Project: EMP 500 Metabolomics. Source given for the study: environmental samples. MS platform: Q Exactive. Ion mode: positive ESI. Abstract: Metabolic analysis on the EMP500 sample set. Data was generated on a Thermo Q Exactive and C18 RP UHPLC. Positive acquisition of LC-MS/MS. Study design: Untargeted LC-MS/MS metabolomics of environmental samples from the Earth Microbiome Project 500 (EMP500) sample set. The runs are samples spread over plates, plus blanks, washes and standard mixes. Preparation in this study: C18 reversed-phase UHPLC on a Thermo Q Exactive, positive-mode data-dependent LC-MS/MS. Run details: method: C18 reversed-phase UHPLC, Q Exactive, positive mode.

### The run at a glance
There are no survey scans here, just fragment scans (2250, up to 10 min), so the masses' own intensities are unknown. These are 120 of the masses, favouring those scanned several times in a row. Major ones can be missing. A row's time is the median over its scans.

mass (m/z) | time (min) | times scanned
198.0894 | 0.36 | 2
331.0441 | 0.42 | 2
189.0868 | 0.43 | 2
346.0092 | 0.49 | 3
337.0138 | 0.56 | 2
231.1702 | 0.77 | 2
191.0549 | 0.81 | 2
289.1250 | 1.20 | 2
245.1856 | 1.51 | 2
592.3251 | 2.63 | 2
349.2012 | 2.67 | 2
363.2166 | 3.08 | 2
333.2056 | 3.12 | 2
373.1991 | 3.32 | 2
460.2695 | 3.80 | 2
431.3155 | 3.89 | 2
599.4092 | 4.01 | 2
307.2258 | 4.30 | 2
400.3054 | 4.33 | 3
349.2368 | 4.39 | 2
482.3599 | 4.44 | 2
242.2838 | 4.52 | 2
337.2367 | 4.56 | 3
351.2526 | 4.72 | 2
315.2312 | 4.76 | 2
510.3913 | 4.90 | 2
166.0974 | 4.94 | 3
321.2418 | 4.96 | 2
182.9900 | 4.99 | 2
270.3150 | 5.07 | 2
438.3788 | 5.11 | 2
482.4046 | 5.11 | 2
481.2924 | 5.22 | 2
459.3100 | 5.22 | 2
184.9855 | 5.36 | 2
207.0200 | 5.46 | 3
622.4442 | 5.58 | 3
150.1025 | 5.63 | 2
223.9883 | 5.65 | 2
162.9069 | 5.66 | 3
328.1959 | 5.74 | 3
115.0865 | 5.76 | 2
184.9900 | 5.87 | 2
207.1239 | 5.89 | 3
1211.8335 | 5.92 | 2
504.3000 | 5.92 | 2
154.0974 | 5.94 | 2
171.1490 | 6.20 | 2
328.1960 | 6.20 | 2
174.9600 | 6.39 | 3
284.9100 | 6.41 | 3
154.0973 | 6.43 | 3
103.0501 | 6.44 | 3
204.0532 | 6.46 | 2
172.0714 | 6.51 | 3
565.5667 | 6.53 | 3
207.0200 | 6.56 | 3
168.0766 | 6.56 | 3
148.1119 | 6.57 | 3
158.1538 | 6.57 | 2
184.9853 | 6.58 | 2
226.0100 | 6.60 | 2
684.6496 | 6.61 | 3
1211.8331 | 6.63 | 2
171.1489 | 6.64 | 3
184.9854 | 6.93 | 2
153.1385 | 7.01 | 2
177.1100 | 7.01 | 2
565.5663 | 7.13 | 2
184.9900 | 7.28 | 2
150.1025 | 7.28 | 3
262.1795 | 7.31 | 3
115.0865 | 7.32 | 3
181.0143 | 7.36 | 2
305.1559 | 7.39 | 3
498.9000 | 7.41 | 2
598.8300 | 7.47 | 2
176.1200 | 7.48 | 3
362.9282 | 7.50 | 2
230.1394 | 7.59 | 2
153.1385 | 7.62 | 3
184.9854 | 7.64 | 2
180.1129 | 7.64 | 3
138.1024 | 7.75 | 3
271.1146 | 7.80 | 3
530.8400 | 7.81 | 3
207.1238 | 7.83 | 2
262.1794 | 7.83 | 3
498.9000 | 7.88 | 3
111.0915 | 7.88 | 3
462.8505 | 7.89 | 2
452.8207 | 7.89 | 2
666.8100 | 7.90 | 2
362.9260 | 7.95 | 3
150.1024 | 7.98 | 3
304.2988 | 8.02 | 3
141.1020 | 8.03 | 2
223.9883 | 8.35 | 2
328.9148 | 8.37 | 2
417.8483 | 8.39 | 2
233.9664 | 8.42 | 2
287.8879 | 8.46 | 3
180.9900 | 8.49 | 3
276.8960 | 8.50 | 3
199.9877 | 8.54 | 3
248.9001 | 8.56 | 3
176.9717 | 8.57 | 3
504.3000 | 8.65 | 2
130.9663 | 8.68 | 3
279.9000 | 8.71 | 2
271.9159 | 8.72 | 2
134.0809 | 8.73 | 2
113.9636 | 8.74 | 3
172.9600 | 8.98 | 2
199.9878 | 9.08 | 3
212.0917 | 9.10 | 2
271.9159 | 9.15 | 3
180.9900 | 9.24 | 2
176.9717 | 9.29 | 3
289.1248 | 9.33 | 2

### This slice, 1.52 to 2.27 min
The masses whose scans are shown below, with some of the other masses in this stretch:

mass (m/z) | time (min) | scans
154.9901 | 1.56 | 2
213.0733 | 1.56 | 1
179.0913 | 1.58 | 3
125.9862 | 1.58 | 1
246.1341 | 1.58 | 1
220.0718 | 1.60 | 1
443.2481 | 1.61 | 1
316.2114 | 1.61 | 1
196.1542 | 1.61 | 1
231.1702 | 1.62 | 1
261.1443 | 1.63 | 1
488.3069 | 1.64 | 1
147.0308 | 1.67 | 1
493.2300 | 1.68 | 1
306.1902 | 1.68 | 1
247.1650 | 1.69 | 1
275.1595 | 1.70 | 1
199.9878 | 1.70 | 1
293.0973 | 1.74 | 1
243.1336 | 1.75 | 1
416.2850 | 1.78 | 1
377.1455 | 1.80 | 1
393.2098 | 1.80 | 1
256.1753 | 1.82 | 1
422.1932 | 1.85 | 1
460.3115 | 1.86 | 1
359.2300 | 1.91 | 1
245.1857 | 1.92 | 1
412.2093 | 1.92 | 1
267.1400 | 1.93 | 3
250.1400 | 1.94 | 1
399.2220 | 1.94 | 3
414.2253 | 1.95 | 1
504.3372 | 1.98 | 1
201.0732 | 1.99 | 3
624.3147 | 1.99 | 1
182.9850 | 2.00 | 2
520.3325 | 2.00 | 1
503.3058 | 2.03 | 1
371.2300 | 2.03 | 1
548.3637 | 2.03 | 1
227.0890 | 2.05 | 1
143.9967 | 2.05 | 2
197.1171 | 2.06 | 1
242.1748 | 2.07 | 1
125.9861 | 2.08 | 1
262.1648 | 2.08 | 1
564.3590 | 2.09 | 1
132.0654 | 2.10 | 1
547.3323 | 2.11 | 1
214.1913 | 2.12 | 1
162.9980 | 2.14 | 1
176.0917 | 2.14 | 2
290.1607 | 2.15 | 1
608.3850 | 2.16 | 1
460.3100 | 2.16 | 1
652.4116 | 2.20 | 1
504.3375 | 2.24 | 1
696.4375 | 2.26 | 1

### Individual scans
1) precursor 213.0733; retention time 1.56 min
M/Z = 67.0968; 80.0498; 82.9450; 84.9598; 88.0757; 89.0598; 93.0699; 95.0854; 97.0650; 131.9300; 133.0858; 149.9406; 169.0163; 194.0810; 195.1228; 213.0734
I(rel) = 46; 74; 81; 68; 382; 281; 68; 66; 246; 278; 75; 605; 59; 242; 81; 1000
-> Ion formula probably C8H14NaO5+. Another ion of the same compound would help confirm this.

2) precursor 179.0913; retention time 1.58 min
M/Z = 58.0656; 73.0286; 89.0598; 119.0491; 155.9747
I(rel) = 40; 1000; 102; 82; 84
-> Ion formula probably C7H15O5+. Estimated probability 0.63.
Assigned peaks: 73.0286 C3H5O2+; 89.0598 C4H9O2+ loss of C3H6O3
Candidates for C7H14O5 [M+H]+, with the chance of each: 2-[2-(2-hydroxyethoxy)ethoxy]ethyl formate, O=COCCOCCOCCO 0.40; something else 0.60

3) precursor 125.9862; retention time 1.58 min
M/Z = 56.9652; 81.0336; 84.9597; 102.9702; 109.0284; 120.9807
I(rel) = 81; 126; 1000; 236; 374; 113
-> Probably not a sample metabolite as such: calcium adduct ion, CaC3H4NO2+. Estimated probability 0.65.

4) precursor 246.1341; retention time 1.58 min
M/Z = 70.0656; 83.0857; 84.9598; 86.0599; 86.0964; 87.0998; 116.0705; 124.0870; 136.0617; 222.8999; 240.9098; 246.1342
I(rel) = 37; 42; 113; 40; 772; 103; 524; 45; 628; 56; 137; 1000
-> Ion formula C11H20NO5+; adduct and structure open. This scan alone may not settle the call. Estimated probability 0.91.
Assigned peaks: 70.0656 C4H8N+; 83.0857 C6H11+; 86.0599 C4H8NO+; 86.0964 C5H12N+; 116.0705 C5H10NO2+; 246.1342 C11H20NO5+ (precursor)

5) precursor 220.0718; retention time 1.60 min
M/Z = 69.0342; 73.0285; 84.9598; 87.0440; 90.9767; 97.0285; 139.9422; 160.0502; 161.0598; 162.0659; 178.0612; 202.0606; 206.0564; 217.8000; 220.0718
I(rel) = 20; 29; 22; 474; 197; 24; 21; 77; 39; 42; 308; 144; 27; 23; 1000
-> C10H10N3O3+; most likely C10H9N3O3 as [M+H]+. No structure assigned. Estimated probability 0.80.
Assigned peaks: 69.0342 C4H5O+; 73.0285 C3H5O2+; 87.0440 C4H7O2+; 97.0285 C5H5O2+; 160.0502 C8H6N3O+ loss of C2H4O2; 162.0659 C8H8N3O+ loss of C2H2O2; 178.0612 C8H8N3O2+ loss of C2H2O; 202.0606 C10H8N3O2+ loss of H2O; 206.0564 C9H8N3O3+ loss of CH2; 220.0718 C10H10N3O3+ (precursor)

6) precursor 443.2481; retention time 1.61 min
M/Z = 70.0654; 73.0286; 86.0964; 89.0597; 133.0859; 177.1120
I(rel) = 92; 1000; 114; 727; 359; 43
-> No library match. Formula candidates: C20H35N4O7+, score 0.09. Fragments with one fitting formula: 133.0859 C6H13O3+, 89.0597 C4H9O2+, 86.0964 C5H12N+, 73.0286 C3H5O2+, 70.0654 C4H8N+. Possible markers: 133.0859 (polyethylene glycol unit), 89.0597 (polyethylene glycol unit).

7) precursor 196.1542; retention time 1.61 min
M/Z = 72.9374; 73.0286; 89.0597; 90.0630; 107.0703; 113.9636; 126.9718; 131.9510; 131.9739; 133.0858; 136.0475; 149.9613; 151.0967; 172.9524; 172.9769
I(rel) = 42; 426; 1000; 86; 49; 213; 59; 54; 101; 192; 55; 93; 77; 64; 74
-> Ion formula probably C8H22NO4+. This scan alone may not settle the call. Estimated probability 0.72.
Assigned peaks: 73.0286 C3H5O2+; 89.0597 C4H9O2+; 107.0703 C4H11O3+ loss of C4H11NO; 133.0858 C6H13O3+; 151.0967 C6H15O4+ loss of C2H7N

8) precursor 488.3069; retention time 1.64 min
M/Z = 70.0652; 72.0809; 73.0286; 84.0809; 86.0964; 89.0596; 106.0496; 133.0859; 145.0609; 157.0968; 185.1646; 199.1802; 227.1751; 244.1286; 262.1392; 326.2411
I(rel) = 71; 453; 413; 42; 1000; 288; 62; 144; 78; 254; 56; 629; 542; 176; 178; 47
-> Ion formula probably C22H42N5O7+. Another ion of the same compound would help confirm this. Estimated probability 0.58.
Assigned peaks: 70.0652 C4H8N+; 72.0809 C4H10N+; 73.0286 C3H5O2+; 84.0809 C5H10N+; 86.0964 C5H12N+; 89.0596 C4H9O2+; 106.0496 C3H8NO3+; 133.0859 C6H13O3+; 145.0609 C5H9N2O3+; 157.0968 C7H13N2O2+; 185.1646 C10H21N2O+; 199.1802 C11H23N2O+; 227.1751 C12H23N2O2+; 244.1286 C10H18N3O4+; 262.1392 C10H20N3O5+; 326.2411 C12H32N5O5+

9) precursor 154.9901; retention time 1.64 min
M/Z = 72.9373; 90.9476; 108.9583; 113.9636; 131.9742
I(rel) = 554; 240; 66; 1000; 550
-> Reads as inorganic or metal-containing ion. Estimated probability 0.80.

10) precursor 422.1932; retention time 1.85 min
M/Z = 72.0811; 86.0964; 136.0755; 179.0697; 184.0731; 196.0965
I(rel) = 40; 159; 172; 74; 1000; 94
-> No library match. Formula candidates: C18H33NO8P+, score 0.38; C25H28NO5+, score 0.12; C23H29NNaO5+, score 0.10. Fragments with one fitting formula: 86.0964 C5H12N+.

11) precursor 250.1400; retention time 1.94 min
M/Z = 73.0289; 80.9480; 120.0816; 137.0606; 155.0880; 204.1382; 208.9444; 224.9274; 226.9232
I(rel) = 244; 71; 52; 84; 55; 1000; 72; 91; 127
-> Ion formula probably C12H21NNaO3+. Another ion of the same compound would help confirm this.

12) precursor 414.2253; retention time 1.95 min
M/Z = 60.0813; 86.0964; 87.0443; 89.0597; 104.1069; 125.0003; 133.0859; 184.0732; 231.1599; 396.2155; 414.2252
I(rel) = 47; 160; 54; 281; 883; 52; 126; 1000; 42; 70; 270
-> A weak lead: LPC 9:0;O, C17H36NO8P, [M+H]+. Estimated probability 0.83.
Assigned peaks: 60.0813 C3H10N+; 86.0964 C5H12N+; 87.0443 C4H7O2+; 89.0597 C4H9O2+; 104.1069 C5H14NO+; 125.0003 C2H6O4P+; 133.0859 C6H13O3+; 184.0732 C5H15NO4P+; 231.1599 C12H23O4+; 396.2155 C17H35NO7P+ loss of H2O; 414.2252 C17H37NO8P+ (precursor)

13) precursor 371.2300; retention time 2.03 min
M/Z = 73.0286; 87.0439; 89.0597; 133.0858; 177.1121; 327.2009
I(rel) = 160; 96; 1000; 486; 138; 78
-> [M+H]+ of C16H34O9; probably Octaethylene glycol, OCCOCCOCCOCCOCCOCCOCCOCCO or a near isomer. Estimated probability 0.77.
Assigned peaks: 73.0286 C3H5O2+; 87.0439 C4H7O2+; 89.0597 C4H9O2+; 133.0858 C6H13O3+; 177.1121 C8H17O4+; 327.2009 C14H31O8+ loss of C2H4O
Candidates for C16H34O9 [M+H]+, with the chance of each: Octaethylene glycol, OCCOCCOCCOCCOCCOCCOCCOCCO 0.46; something else 0.54

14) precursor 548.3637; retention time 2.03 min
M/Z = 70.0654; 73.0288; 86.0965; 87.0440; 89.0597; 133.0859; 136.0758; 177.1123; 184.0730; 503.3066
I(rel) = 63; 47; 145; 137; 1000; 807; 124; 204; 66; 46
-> C24H54NO12+; most likely C24H50O12 as [M+NH4]+. No structure assigned. Estimated probability 0.87. Likely class: Organooxygen compounds. This scan alone may not settle the call.
Assigned peaks: 73.0288 C3H5O2+; 87.0440 C4H7O2+; 89.0597 C4H9O2+; 133.0859 C6H13O3+; 177.1123 C8H17O4+; 503.3066 C22H47O12+ loss of C2H7N

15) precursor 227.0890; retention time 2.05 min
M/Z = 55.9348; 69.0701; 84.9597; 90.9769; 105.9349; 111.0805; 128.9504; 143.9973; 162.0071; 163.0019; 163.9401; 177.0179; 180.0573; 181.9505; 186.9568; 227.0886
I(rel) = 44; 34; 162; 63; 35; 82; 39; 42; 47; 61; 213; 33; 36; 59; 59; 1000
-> Ion formula C9H16NaO5+; adduct and structure open. Another ion of the same compound would help confirm this.

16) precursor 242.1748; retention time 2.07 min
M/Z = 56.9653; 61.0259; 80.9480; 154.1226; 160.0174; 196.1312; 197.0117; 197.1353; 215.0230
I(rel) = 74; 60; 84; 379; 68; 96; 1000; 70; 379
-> Ion formula probably C13H24NO3+. This scan alone may not settle the call. Some main peaks are unassigned, so the spectrum may be mixed.

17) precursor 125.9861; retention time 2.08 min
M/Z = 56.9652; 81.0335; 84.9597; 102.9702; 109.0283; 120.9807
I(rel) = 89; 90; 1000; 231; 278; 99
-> Probably not a sample metabolite as such: calcium adduct ion, CaC3H4NO2+. Estimated probability 0.65.

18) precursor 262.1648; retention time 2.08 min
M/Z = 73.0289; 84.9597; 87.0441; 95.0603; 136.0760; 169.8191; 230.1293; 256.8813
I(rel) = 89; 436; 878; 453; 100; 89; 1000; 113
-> Ion formula probably C12H24NO5+. This scan alone may not settle the call.

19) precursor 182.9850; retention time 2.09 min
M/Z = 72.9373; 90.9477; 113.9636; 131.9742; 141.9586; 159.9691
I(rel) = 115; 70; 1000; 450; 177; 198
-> Reads as inorganic or metal-containing ion. Estimated probability 0.80.

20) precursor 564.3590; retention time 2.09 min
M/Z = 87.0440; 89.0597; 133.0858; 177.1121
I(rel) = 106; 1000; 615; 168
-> Neutral formula C24H50O13 ([M+NH4]+); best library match dodecaethylene glycol, SMILES C(O)COCCOCCOCCOCCOCCOCCOCCOCCOCCOCCOCCO. Stereochemistry is not determined.
Assigned peaks: 87.0440 C4H7O2+; 89.0597 C4H9O2+ (piece *CCOCCO); 133.0858 C6H13O3+ (piece *CCOCCOCCO); 177.1121 C8H17O4+ (piece *CCOCCOCCOCCO)

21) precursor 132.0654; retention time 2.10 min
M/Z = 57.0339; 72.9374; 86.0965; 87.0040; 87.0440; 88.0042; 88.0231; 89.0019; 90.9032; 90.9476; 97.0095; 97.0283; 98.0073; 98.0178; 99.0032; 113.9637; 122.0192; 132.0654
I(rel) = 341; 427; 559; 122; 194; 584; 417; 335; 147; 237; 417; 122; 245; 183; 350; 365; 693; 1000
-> Ion formula probably C5H10NO3+. This spectrum alone may not be enough to confirm it. Some main peaks are unassigned, so the spectrum may be mixed.

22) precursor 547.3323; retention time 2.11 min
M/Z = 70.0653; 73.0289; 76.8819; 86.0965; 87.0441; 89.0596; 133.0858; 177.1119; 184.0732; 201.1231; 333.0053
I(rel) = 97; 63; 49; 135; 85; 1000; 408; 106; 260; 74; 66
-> Elutes with scan 20, and together they fit one molecule, C24H50O13, as [M+NH4]+ there and [M+H]+ here. From this scan alone: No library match. Formula: undetermined. Fragments with one fitting formula: 89.0596 C4H9O2+, 87.0441 C4H7O2+, 86.0965 C5H12N+, 73.0289 C3H5O2+, 70.0653 C4H8N+. Possible markers: 89.0596 (polyethylene glycol unit).

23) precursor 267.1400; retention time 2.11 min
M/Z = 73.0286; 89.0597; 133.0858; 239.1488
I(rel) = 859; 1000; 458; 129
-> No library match. Formula: undetermined. Fragments with one fitting formula: 89.0597 C4H9O2+, 73.0286 C3H5O2+. Possible markers: 89.0597 (polyethylene glycol unit).

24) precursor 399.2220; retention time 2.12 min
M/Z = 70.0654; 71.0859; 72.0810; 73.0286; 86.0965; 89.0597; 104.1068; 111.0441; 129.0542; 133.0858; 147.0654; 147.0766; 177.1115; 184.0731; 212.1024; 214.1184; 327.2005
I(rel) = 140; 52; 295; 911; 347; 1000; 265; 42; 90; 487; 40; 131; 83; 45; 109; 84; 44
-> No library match. Formula: undetermined. Fragments with one fitting formula: 147.0766 C5H11N2O3+, 104.1068 C5H14NO+, 89.0597 C4H9O2+, 86.0965 C5H12N+, 73.0286 C3H5O2+, 72.0810 C4H10N+, 71.0859 C5H11+, 70.0654 C4H8N+. Possible markers: 104.1068 (choline), 89.0597 (polyethylene glycol unit).

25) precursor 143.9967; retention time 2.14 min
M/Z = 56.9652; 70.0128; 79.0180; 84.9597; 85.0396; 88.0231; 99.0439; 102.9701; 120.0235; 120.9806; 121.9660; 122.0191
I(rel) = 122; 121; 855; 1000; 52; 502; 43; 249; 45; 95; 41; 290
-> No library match. Formula: undetermined. Fragments with one fitting formula: 79.0180 C5H3O+.

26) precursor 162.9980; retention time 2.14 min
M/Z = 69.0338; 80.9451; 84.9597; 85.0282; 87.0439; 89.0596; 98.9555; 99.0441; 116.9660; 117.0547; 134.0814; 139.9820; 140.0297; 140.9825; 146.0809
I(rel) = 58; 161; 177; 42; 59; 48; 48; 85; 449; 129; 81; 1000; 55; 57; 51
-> Reads as inorganic or metal-containing ion. This scan alone may not settle the call. Estimated probability 0.78.

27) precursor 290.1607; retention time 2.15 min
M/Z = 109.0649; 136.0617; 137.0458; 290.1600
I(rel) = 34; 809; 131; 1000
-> Ion formula probably C14H20N5O2+. Estimated probability 0.53.
Assigned peaks: 109.0649 C7H9O+; 136.0617 C5H6N5+; 137.0458 C5H5N4O+; 290.1600 C14H20N5O2+ (precursor)

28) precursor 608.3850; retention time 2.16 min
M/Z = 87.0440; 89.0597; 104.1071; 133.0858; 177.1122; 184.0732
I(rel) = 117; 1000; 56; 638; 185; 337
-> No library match. Formula: undetermined. Fragments with one fitting formula: 104.1071 C5H14NO+, 89.0597 C4H9O2+, 87.0440 C4H7O2+. Possible markers: 89.0597 (polyethylene glycol unit).

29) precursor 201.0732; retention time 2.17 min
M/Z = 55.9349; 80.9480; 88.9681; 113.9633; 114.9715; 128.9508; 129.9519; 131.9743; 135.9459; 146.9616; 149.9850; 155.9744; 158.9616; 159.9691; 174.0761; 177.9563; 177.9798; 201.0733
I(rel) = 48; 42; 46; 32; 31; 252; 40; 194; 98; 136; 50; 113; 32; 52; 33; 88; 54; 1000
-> Reads as inorganic or metal-containing ion. Estimated probability 0.80.

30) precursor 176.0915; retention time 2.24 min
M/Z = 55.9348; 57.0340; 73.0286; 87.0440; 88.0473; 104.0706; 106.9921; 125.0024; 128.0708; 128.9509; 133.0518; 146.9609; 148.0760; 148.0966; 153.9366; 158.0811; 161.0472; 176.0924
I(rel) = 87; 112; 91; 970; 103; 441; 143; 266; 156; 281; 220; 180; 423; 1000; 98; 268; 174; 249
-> Ion formula probably C7H14NO4+. Estimated probability 0.55.
Assigned peaks: 57.0340 C3H5O+; 73.0286 C3H5O2+; 87.0440 C4H7O2+ loss of C3H7NO2; 104.0706 C4H10NO2+ loss of C3H4O2; 128.0708 C6H10NO2+ loss of CH4O2; 148.0966 C6H14NO3+ loss of CO; 158.0811 C7H12NO3+ loss of H2O; 176.0924 C7H14NO4+ (precursor)

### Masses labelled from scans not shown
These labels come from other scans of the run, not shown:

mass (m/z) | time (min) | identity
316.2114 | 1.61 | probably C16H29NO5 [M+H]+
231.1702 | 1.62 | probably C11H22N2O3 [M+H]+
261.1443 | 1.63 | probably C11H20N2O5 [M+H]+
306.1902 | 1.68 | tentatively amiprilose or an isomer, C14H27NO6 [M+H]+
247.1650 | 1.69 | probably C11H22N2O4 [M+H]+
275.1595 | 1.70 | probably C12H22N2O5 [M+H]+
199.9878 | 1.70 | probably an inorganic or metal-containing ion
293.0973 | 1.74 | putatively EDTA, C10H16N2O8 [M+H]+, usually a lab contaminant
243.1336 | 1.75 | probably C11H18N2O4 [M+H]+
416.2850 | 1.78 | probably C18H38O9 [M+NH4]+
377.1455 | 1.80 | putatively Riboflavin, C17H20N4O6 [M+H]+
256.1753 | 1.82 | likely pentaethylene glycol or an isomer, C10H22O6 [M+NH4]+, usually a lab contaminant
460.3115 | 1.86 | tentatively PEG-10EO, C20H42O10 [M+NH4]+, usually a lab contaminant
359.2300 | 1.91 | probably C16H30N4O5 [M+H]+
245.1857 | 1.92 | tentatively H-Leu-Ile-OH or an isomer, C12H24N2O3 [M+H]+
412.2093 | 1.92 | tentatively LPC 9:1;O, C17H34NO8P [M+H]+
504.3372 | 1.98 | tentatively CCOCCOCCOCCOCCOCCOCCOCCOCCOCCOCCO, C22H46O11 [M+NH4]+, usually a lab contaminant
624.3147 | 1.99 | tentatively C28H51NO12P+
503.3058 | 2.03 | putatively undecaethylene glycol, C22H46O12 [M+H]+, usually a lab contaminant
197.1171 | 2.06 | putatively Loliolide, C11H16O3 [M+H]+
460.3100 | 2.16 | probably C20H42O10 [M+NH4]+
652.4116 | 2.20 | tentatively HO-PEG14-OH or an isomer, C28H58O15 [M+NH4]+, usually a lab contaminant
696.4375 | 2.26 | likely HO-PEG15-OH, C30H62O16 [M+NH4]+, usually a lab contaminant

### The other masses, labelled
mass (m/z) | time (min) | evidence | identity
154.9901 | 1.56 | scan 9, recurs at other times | probably an inorganic or metal-containing ion (perhaps background, or a peak's tail)
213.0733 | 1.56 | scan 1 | tentatively C8H14NaO5+
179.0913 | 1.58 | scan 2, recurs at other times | tentatively C7H15O5+ (perhaps background, or a peak's tail)
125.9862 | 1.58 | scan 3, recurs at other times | probably a calcium adduct ion (perhaps background, or a peak's tail)
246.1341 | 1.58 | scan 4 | probably C11H20NO5+
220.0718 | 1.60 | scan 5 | probably C10H9N3O3 [M+H]+
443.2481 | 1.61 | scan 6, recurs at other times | no label (perhaps background, or a peak's tail)
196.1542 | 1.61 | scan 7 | tentatively C8H22NO4+
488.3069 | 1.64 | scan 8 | tentatively C22H42N5O7+
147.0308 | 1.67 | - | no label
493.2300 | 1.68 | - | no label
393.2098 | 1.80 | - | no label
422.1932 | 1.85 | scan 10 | no label
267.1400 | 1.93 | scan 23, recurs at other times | no label (perhaps background, or a peak's tail)
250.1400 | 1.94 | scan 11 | tentatively C12H21NNaO3+
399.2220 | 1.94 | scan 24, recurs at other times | no label (perhaps background, or a peak's tail)
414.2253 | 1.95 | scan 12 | tentatively LPC 9:0;O, C17H36NO8P [M+H]+
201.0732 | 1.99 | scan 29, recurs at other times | probably an inorganic or metal-containing ion (perhaps background, or a peak's tail)
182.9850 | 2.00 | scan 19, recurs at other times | probably an inorganic or metal-containing ion (perhaps background, or a peak's tail)
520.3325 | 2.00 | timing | probably [M+NH4]+ of the molecule that gives 503.3058 (putatively undecaethylene glycol), usually a lab contaminant
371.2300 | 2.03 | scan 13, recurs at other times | likely Octaethylene glycol or an isomer, C16H34O9 [M+H]+, usually a lab contaminant (perhaps background, or a peak's tail)
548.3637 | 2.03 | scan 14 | probably C24H50O12 [M+NH4]+
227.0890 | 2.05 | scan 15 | probably C9H16NaO5+
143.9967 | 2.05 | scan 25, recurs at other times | no label (perhaps background, or a peak's tail)
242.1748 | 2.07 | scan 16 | tentatively C13H24NO3+ (the spectrum may be mixed)
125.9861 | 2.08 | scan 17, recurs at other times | probably a calcium adduct ion (perhaps background, or a peak's tail)
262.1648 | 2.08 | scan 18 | tentatively C12H24NO5+
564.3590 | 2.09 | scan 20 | putatively dodecaethylene glycol, C24H50O13 [M+NH4]+, usually a lab contaminant
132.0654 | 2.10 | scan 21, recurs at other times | tentatively C5H10NO3+ (the spectrum may be mixed) (perhaps background, or a peak's tail)
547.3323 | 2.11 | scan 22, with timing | probably [M+H]+ of the molecule that gives 564.3590 (putatively dodecaethylene glycol), usually a lab contaminant
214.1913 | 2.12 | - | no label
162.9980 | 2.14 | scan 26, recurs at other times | probably an inorganic or metal-containing ion (perhaps background, or a peak's tail)
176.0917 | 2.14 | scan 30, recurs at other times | tentatively C7H14NO4+ (perhaps background, or a peak's tail)
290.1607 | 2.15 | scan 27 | tentatively C14H20N5O2+
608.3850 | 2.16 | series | probably an ethoxylated polymer, one of a series 44.026 Da apart in neutral mass
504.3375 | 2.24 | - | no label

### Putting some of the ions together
- At 2.03 min, 2 masses probably come from one molecule, putatively undecaethylene glycol (C22H46O12), usually a lab contaminant: 503.3058 [M+H]+ and 520.3325 [M+NH4]+.
- At 2.09 min, 2 masses probably come from one molecule, putatively dodecaethylene glycol (C24H50O13), usually a lab contaminant: 564.3590 [M+NH4]+ and 547.3323 [M+H]+.